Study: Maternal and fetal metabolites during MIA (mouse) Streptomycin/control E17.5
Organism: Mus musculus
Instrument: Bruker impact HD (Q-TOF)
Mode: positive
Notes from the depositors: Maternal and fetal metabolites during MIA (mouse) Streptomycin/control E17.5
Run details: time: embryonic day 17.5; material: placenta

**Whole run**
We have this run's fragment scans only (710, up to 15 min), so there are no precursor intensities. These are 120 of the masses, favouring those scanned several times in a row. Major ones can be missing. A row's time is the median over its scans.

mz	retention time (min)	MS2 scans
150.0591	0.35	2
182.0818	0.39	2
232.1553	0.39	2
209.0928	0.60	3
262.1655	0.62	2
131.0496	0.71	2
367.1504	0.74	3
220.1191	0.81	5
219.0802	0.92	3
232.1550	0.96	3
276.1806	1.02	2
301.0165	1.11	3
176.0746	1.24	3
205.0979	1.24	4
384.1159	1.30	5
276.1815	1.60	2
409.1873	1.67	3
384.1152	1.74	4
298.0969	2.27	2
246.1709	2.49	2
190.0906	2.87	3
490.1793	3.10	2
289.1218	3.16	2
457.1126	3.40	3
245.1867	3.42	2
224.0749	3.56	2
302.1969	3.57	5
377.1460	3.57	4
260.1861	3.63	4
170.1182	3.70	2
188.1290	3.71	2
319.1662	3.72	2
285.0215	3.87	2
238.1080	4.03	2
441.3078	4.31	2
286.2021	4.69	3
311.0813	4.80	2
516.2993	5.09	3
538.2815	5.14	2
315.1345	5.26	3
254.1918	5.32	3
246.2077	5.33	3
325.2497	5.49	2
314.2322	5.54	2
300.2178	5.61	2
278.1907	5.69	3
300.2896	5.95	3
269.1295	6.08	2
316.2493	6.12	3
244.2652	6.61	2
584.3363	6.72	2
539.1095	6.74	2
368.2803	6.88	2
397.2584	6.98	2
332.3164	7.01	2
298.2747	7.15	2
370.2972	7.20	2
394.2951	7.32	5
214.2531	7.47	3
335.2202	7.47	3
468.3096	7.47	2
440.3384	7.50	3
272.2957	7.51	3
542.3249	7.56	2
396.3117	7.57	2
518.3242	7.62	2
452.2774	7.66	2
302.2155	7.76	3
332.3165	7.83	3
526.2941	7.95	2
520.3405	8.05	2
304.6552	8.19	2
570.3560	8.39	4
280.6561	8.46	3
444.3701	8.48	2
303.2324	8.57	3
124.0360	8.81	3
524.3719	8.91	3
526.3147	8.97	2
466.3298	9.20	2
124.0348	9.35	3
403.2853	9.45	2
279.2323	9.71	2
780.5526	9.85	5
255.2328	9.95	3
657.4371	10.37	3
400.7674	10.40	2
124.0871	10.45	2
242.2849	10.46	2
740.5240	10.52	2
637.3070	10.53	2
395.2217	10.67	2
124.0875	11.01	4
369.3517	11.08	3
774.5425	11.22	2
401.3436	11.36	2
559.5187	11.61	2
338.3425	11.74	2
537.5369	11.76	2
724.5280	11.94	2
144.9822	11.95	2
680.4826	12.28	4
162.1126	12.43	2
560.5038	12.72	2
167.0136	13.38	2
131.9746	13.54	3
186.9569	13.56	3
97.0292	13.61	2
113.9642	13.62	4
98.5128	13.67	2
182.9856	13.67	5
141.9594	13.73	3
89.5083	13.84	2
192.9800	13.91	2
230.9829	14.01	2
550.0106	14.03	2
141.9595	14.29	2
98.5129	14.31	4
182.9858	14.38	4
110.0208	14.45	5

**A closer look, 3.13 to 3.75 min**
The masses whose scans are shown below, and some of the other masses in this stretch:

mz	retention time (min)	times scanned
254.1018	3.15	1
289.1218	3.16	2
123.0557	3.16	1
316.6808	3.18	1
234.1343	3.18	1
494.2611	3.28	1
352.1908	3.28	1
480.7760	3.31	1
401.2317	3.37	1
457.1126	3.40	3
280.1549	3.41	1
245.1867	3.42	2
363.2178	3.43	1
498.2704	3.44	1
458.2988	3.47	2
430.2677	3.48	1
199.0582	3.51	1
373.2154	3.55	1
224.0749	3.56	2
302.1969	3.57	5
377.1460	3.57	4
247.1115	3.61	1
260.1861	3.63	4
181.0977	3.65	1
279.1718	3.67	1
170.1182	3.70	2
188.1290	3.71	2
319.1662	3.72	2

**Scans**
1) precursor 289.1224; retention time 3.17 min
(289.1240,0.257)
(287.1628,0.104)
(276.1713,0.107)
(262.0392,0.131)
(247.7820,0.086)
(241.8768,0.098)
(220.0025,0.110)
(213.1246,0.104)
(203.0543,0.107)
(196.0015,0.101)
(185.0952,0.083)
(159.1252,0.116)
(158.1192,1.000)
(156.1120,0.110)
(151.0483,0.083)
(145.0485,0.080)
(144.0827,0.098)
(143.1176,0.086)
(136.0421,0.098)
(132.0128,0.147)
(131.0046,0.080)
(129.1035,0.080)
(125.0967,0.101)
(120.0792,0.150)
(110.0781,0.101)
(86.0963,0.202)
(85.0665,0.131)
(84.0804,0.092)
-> Fragments with one fitting formula: 129.1035 C6H13N2O+, 125.0967 C8H13O+, 86.0963 C5H12N+. No formula scored well. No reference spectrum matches.

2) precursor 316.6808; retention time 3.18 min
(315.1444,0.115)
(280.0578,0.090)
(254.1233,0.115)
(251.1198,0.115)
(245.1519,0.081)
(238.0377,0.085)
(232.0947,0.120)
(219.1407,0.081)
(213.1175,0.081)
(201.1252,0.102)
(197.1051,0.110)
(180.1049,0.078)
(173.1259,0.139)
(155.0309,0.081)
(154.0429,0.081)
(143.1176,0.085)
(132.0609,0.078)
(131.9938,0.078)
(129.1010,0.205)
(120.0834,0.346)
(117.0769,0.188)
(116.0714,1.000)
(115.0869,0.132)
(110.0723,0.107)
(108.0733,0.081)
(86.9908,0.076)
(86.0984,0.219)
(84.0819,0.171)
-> Fragments with one fitting formula: 116.0714 C5H10NO2+, 115.0869 C5H11N2O+. No formula scored well. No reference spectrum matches.

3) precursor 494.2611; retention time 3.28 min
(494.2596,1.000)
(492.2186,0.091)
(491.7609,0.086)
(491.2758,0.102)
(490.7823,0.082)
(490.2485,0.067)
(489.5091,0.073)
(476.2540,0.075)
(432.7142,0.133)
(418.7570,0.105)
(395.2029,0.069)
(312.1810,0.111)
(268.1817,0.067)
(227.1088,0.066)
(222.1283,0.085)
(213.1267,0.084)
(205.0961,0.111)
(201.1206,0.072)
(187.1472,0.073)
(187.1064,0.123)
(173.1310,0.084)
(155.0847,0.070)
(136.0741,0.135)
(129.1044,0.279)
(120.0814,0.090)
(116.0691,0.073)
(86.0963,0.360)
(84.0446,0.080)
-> Fragments with one fitting formula: 120.0814 C8H10N+, 86.0963 C5H12N+, 84.0446 C4H6NO+. No formula scored well. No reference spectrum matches.

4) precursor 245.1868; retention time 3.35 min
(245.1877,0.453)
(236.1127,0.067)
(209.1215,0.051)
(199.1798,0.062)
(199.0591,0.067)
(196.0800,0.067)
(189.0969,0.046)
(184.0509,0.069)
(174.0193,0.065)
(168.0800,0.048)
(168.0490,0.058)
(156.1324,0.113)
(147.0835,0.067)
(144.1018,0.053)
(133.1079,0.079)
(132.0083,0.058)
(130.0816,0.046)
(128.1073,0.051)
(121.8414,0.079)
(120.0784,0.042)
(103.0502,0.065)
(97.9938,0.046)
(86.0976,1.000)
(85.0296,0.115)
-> Ion C12H25N2O3+, likely [M+H]+ of C12H24N2O3; structure open.
Ranked candidates for C12H24N2O3 [M+H]+: Leucylleucine, CC(C)CC(N)C(=O)NC(CC(C)C)C(=O)O: 17%; H-Leu-Ile-OH, CCC(C)C(NC(=O)C(N)CC(C)C)C(=O)O: 9%; H-Ile-Leu-OH, CCC(C)C(N)C(=O)NC(CC(C)C)C(=O)O: 3%; none of these: 71%
Annotated peaks: m/z 245.1877 precursor; m/z 144.1018 C7H14NO2+; m/z 128.1073 C7H14NO+; m/z 103.0502 C3H7N2O2+; m/z 86.0976 C5H12N+; m/z 85.0296 C4H5O2+

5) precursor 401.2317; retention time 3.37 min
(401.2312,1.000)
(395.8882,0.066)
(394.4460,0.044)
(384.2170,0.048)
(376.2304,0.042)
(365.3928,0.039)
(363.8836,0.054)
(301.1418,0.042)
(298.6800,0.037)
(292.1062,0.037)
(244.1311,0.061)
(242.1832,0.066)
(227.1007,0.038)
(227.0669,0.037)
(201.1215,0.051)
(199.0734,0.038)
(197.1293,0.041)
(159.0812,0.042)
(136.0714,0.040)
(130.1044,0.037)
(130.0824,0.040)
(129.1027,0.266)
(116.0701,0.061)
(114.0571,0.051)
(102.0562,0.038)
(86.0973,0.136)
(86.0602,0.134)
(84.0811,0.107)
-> Fragments with one fitting formula: 129.1027 C6H13N2O+, 86.0973 C5H12N+, 86.0602 C4H8NO+, 84.0811 C5H10N+. No formula scored well. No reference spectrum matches.

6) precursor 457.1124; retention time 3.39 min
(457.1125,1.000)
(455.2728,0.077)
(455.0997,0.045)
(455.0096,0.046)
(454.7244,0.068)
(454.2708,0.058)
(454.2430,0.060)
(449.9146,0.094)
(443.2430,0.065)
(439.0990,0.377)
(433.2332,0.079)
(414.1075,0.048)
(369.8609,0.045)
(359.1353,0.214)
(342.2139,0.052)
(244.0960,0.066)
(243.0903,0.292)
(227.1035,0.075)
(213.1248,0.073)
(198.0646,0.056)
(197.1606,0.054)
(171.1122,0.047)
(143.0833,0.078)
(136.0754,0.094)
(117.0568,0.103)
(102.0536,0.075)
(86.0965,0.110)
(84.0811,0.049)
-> The ion is C17H22N4O9P+.

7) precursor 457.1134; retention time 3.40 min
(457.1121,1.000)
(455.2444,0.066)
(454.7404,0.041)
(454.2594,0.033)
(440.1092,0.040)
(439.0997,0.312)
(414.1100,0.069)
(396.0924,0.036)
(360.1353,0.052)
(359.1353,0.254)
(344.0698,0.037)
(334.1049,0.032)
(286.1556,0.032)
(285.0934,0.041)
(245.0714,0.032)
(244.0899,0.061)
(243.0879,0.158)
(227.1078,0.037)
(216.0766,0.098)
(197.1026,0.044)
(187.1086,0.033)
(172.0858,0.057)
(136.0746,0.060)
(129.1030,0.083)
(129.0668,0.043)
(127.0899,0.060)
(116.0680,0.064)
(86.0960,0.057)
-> The ion is C17H22N4O9P+.
Annotated peaks: m/z 457.1121 precursor; m/z 359.1353 C17H19N4O5+; m/z 344.0698 C15H13N4O4P+•; m/z 334.1049 C15H16N3O6+; m/z 286.1556 C16H20N3O2+; m/z 245.0714 C16H9N2O+; m/z 227.1078 C15H15O2+; m/z 197.1026 C7H17O6+; m/z 187.1086 C8H15N2O3+; m/z 172.0858 C3H15N3O3P+; m/z 129.1030 C6H13N2O+; m/z 129.0668 C5H9N2O2+; m/z 86.0960 C5H12N+

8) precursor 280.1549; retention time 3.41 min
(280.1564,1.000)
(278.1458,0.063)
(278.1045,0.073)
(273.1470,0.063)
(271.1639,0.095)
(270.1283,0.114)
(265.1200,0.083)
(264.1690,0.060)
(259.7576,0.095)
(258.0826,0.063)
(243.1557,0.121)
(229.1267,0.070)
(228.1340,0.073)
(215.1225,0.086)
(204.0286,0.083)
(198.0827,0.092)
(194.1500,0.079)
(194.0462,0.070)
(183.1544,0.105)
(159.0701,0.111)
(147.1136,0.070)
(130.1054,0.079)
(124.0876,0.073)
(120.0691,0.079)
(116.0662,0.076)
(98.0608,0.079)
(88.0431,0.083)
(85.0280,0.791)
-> Ion formula probably C15H22NO4+.

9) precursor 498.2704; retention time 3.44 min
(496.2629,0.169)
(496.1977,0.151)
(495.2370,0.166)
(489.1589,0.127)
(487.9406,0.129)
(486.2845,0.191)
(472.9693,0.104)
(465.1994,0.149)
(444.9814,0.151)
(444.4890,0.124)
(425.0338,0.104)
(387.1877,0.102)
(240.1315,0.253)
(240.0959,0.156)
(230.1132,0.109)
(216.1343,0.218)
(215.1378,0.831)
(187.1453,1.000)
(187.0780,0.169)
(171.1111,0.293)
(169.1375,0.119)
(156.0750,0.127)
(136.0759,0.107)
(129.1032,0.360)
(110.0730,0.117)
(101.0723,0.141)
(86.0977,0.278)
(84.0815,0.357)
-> Fragments with one fitting formula: 129.1032 C6H13N2O+, 84.0815 C5H10N+. No formula scored well. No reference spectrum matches.

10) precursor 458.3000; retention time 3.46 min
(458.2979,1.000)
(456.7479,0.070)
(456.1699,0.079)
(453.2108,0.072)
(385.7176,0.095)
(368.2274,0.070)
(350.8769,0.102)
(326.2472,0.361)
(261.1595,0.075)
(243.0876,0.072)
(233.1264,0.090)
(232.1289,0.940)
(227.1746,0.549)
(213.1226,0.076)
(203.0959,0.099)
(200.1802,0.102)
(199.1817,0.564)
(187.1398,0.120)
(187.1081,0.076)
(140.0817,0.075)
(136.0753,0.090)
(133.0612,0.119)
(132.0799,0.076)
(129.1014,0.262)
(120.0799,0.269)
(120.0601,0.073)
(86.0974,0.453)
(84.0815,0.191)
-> Ion C21H40N5O6+, likely [M+H]+ of C21H39N5O6; structure open. This scan alone may not settle the call.
Annotated peaks: m/z 458.2979 precursor; m/z 243.0876 C11H15O6+; m/z 233.1264 C8H17N4O4+; m/z 203.0959 C12H13NO2+•; m/z 199.1817 C11H23N2O+; m/z 187.1081 C8H15N2O3+; m/z 140.0817 C6H10N3O+; m/z 133.0612 C4H9N2O3+; m/z 86.0974 C5H12N+; m/z 84.0815 C5H10N+

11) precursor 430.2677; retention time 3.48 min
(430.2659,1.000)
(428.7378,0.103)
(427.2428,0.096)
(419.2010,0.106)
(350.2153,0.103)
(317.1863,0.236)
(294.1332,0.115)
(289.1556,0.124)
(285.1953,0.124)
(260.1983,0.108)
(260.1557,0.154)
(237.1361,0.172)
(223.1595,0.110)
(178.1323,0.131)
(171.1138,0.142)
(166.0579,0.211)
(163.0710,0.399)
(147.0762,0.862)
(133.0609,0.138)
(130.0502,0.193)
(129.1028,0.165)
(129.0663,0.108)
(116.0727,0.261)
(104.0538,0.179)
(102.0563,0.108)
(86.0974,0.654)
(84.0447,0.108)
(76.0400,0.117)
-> Fragments with one fitting formula: 171.1138 C8H15N2O2+, 130.0502 C5H8NO3+, 129.1028 C6H13N2O+, 129.0663 C5H9N2O2+, 86.0974 C5H12N+, 84.0447 C4H6NO+, 76.0400 C2H6NO2+. No formula scored well. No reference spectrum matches.

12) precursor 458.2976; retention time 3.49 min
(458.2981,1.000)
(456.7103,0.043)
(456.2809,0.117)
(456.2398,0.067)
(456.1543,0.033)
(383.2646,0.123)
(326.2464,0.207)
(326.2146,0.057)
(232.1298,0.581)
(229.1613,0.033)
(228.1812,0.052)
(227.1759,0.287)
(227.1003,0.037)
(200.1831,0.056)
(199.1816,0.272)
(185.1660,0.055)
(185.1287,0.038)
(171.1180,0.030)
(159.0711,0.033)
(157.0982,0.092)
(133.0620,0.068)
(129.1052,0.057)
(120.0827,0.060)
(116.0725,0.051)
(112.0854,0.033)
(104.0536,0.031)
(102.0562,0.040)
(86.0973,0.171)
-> Ion C21H40N5O6+, likely [M+H]+ of C21H39N5O6; structure open. Likely class: Polypeptides.
Annotated peaks: m/z 458.2981 precursor; m/z 326.2464 C17H32N3O3+; m/z 232.1298 C9H18N3O4+; m/z 227.1759 C12H23N2O2+; m/z 227.1003 C5H15N4O6+; m/z 199.1816 C11H23N2O+; m/z 185.1660 C10H21N2O+; m/z 185.1287 C9H17N2O2+; m/z 171.1180 C13H15+; m/z 157.0982 C7H13N2O2+; m/z 133.0620 C4H9N2O3+; m/z 102.0562 C4H8NO2+; m/z 86.0973 C5H12N+

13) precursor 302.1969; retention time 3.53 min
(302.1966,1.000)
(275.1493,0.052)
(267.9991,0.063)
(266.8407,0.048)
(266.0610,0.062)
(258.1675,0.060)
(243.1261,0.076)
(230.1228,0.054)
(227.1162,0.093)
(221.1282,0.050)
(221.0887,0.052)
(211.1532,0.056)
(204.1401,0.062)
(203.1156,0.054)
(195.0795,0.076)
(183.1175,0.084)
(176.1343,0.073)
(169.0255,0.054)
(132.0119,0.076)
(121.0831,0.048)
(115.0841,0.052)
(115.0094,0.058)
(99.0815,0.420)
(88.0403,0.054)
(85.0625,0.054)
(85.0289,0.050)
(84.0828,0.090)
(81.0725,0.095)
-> Ion C15H28NO5+, likely [M+H]+ of C15H27NO5; structure open.

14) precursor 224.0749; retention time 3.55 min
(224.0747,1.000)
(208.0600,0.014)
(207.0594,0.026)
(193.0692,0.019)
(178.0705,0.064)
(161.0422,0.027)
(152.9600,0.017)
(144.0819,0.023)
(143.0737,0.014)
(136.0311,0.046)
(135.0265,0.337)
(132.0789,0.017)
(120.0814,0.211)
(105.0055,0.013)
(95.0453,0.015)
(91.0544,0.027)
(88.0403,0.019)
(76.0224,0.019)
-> Ion C11H14NO2S+, likely [M+H]+ of C11H13NO2S; structure open.
Ranked candidates for C11H13NO2S [M+H]+: 2-benzyl-1,3-thiazolidine-4-carboxylic acid, O=C(O)C1CSC(Cc2ccccc2)N1: 38%; 2-(4-methylphenyl)-1,3-thiazolidine-4-carboxylic acid, Cc1ccc(C2NC(C(=O)O)CS2)cc1: 4%; none of these: 58%
Annotated peaks: m/z 224.0747 precursor; m/z 161.0422 C10H9S+; m/z 144.0819 C10H10N+; m/z 135.0265 C8H7S+; m/z 120.0814 C8H10N+; m/z 91.0544 C7H7+; m/z 88.0403 C3H6NO2+; m/z 76.0224 C2H6NS+

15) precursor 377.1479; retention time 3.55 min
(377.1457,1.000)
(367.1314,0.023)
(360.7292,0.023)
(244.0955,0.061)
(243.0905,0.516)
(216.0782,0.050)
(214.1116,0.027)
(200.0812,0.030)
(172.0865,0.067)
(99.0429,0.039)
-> Likely Riboflavin, Cc1cc2nc3c(=O)[nH]c(=O)nc-3n(CC(O)C(O)C(O)CO)c2cc1C or a close isomer (C17H20N4O6, [M+H]+). This scan alone may not settle the call.
Ranked candidates for C17H20N4O6 [M+H]+: Riboflavin, Cc1cc2nc3c(=O)[nH]c(=O)nc-3n(CC(O)C(O)C(O)CO)c2cc1C: 40%; Cc1ccc2c(nc3c(=O)[nH]c(=O)nc-3n2CC(O)C(O)C(O)CO)c1C: 7%; none of these: 53%
Annotated peaks: m/z 377.1457 precursor; m/z 243.0905 C14H13NO3+•; m/z 216.0782 C11H10N3O2+

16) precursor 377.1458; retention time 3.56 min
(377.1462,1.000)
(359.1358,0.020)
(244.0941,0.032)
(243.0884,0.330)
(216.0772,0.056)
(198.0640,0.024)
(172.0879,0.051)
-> [M+H]+ of C17H20N4O6, probably Riboflavin, Cc1cc2nc3c(=O)[nH]c(=O)nc-3n(CC(O)C(O)C(O)CO)c2cc1C. Likely class: Pteridines and derivatives.
Ranked candidates for C17H20N4O6 [M+H]+: Riboflavin, Cc1cc2nc3c(=O)[nH]c(=O)nc-3n(CC(O)C(O)C(O)CO)c2cc1C: 80%; none of these: 20%
Annotated peaks: m/z 377.1462 precursor; m/z 359.1358 C17H19N4O5+; m/z 216.0772 C11H10N3O2+; m/z 172.0879 C10H10N3+

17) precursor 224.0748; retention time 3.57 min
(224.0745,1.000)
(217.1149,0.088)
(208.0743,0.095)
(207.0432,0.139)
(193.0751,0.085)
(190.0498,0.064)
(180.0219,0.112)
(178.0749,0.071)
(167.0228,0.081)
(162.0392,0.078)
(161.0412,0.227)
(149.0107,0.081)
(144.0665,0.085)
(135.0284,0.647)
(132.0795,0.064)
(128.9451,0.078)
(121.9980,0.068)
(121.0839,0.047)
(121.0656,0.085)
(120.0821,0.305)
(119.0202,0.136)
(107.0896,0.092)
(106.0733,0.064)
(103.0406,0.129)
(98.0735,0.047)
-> The ion is C11H14NO2S+. This scan alone may not settle the call.

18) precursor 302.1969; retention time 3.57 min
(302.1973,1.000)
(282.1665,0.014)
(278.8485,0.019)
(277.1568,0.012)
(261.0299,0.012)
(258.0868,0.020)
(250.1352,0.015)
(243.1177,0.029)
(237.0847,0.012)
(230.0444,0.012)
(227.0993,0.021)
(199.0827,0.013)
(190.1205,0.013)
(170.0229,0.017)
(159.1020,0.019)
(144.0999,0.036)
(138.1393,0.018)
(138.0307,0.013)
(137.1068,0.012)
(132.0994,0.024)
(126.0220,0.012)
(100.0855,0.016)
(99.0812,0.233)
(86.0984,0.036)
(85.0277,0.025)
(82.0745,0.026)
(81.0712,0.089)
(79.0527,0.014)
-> Ion formula probably C15H28NO5+.
Annotated peaks: m/z 302.1973 precursor; m/z 159.1020 C8H15O3+; m/z 99.0812 C6H11O+; m/z 81.0712 C6H9+

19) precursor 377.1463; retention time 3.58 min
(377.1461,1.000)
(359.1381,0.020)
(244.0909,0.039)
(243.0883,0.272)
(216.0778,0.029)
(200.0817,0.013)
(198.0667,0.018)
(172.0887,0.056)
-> [M+H]+ of Riboflavin (C17H20N4O6); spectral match. Cc1cc2nc3c(=O)[nH]c(=O)nc-3n(CC(O)C(O)C(O)CO)c2cc1C.
Annotated peaks: m/z 377.1461 precursor; m/z 359.1381 C17H19N4O5+; m/z 198.0667 C11H8N3O+; m/z 172.0887 C10H10N3+

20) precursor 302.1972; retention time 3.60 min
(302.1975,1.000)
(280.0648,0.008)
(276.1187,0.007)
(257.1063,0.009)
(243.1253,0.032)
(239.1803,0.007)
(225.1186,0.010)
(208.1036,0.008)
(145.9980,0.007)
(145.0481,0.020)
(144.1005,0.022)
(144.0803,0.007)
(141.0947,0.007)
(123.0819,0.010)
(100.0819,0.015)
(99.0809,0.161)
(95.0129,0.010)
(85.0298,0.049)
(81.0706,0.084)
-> Ion formula probably C15H28NO5+. This scan alone may not settle the call.
Annotated peaks: m/z 302.1975 precursor; m/z 123.0819 C8H11O+; m/z 99.0809 C6H11O+; m/z 95.0129 C5H3O2+; m/z 85.0298 C4H5O2+; m/z 81.0706 C6H9+

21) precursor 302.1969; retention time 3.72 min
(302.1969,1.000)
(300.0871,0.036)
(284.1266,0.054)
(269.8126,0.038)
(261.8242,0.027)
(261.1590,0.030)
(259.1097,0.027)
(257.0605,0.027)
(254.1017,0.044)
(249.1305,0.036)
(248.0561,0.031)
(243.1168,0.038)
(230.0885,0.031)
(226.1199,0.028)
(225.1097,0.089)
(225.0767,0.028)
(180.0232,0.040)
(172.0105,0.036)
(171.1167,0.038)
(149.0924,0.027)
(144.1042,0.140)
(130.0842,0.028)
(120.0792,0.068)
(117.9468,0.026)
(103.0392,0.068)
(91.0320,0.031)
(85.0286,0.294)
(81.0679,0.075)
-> Ion C15H28NO5+, likely [M+H]+ of C15H27NO5; structure open.

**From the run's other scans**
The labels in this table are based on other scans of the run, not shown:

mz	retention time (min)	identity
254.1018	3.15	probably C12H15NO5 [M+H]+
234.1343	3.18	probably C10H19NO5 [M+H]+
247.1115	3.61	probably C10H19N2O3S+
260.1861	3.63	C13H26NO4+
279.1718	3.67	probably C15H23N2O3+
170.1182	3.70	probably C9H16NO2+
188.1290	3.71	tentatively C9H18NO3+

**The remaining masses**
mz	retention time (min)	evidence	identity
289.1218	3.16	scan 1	unknown
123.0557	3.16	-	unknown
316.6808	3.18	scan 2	unknown
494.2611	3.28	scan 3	unknown
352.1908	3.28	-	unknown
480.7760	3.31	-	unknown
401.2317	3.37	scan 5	unknown
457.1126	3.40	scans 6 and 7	probably C17H22N4O9P+
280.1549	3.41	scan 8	tentatively C15H22NO4+
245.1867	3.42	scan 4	probably C12H24N2O3 [M+H]+
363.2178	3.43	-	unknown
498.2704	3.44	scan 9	unknown
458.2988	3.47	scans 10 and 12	probably C21H39N5O6 [M+H]+
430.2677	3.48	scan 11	unknown
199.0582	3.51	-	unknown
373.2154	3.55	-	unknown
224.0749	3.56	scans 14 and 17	probably C11H13NO2S [M+H]+
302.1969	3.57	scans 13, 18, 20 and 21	probably C15H27NO5 [M+H]+
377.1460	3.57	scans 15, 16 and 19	likely Riboflavin or an isomer, C17H20N4O6 [M+H]+
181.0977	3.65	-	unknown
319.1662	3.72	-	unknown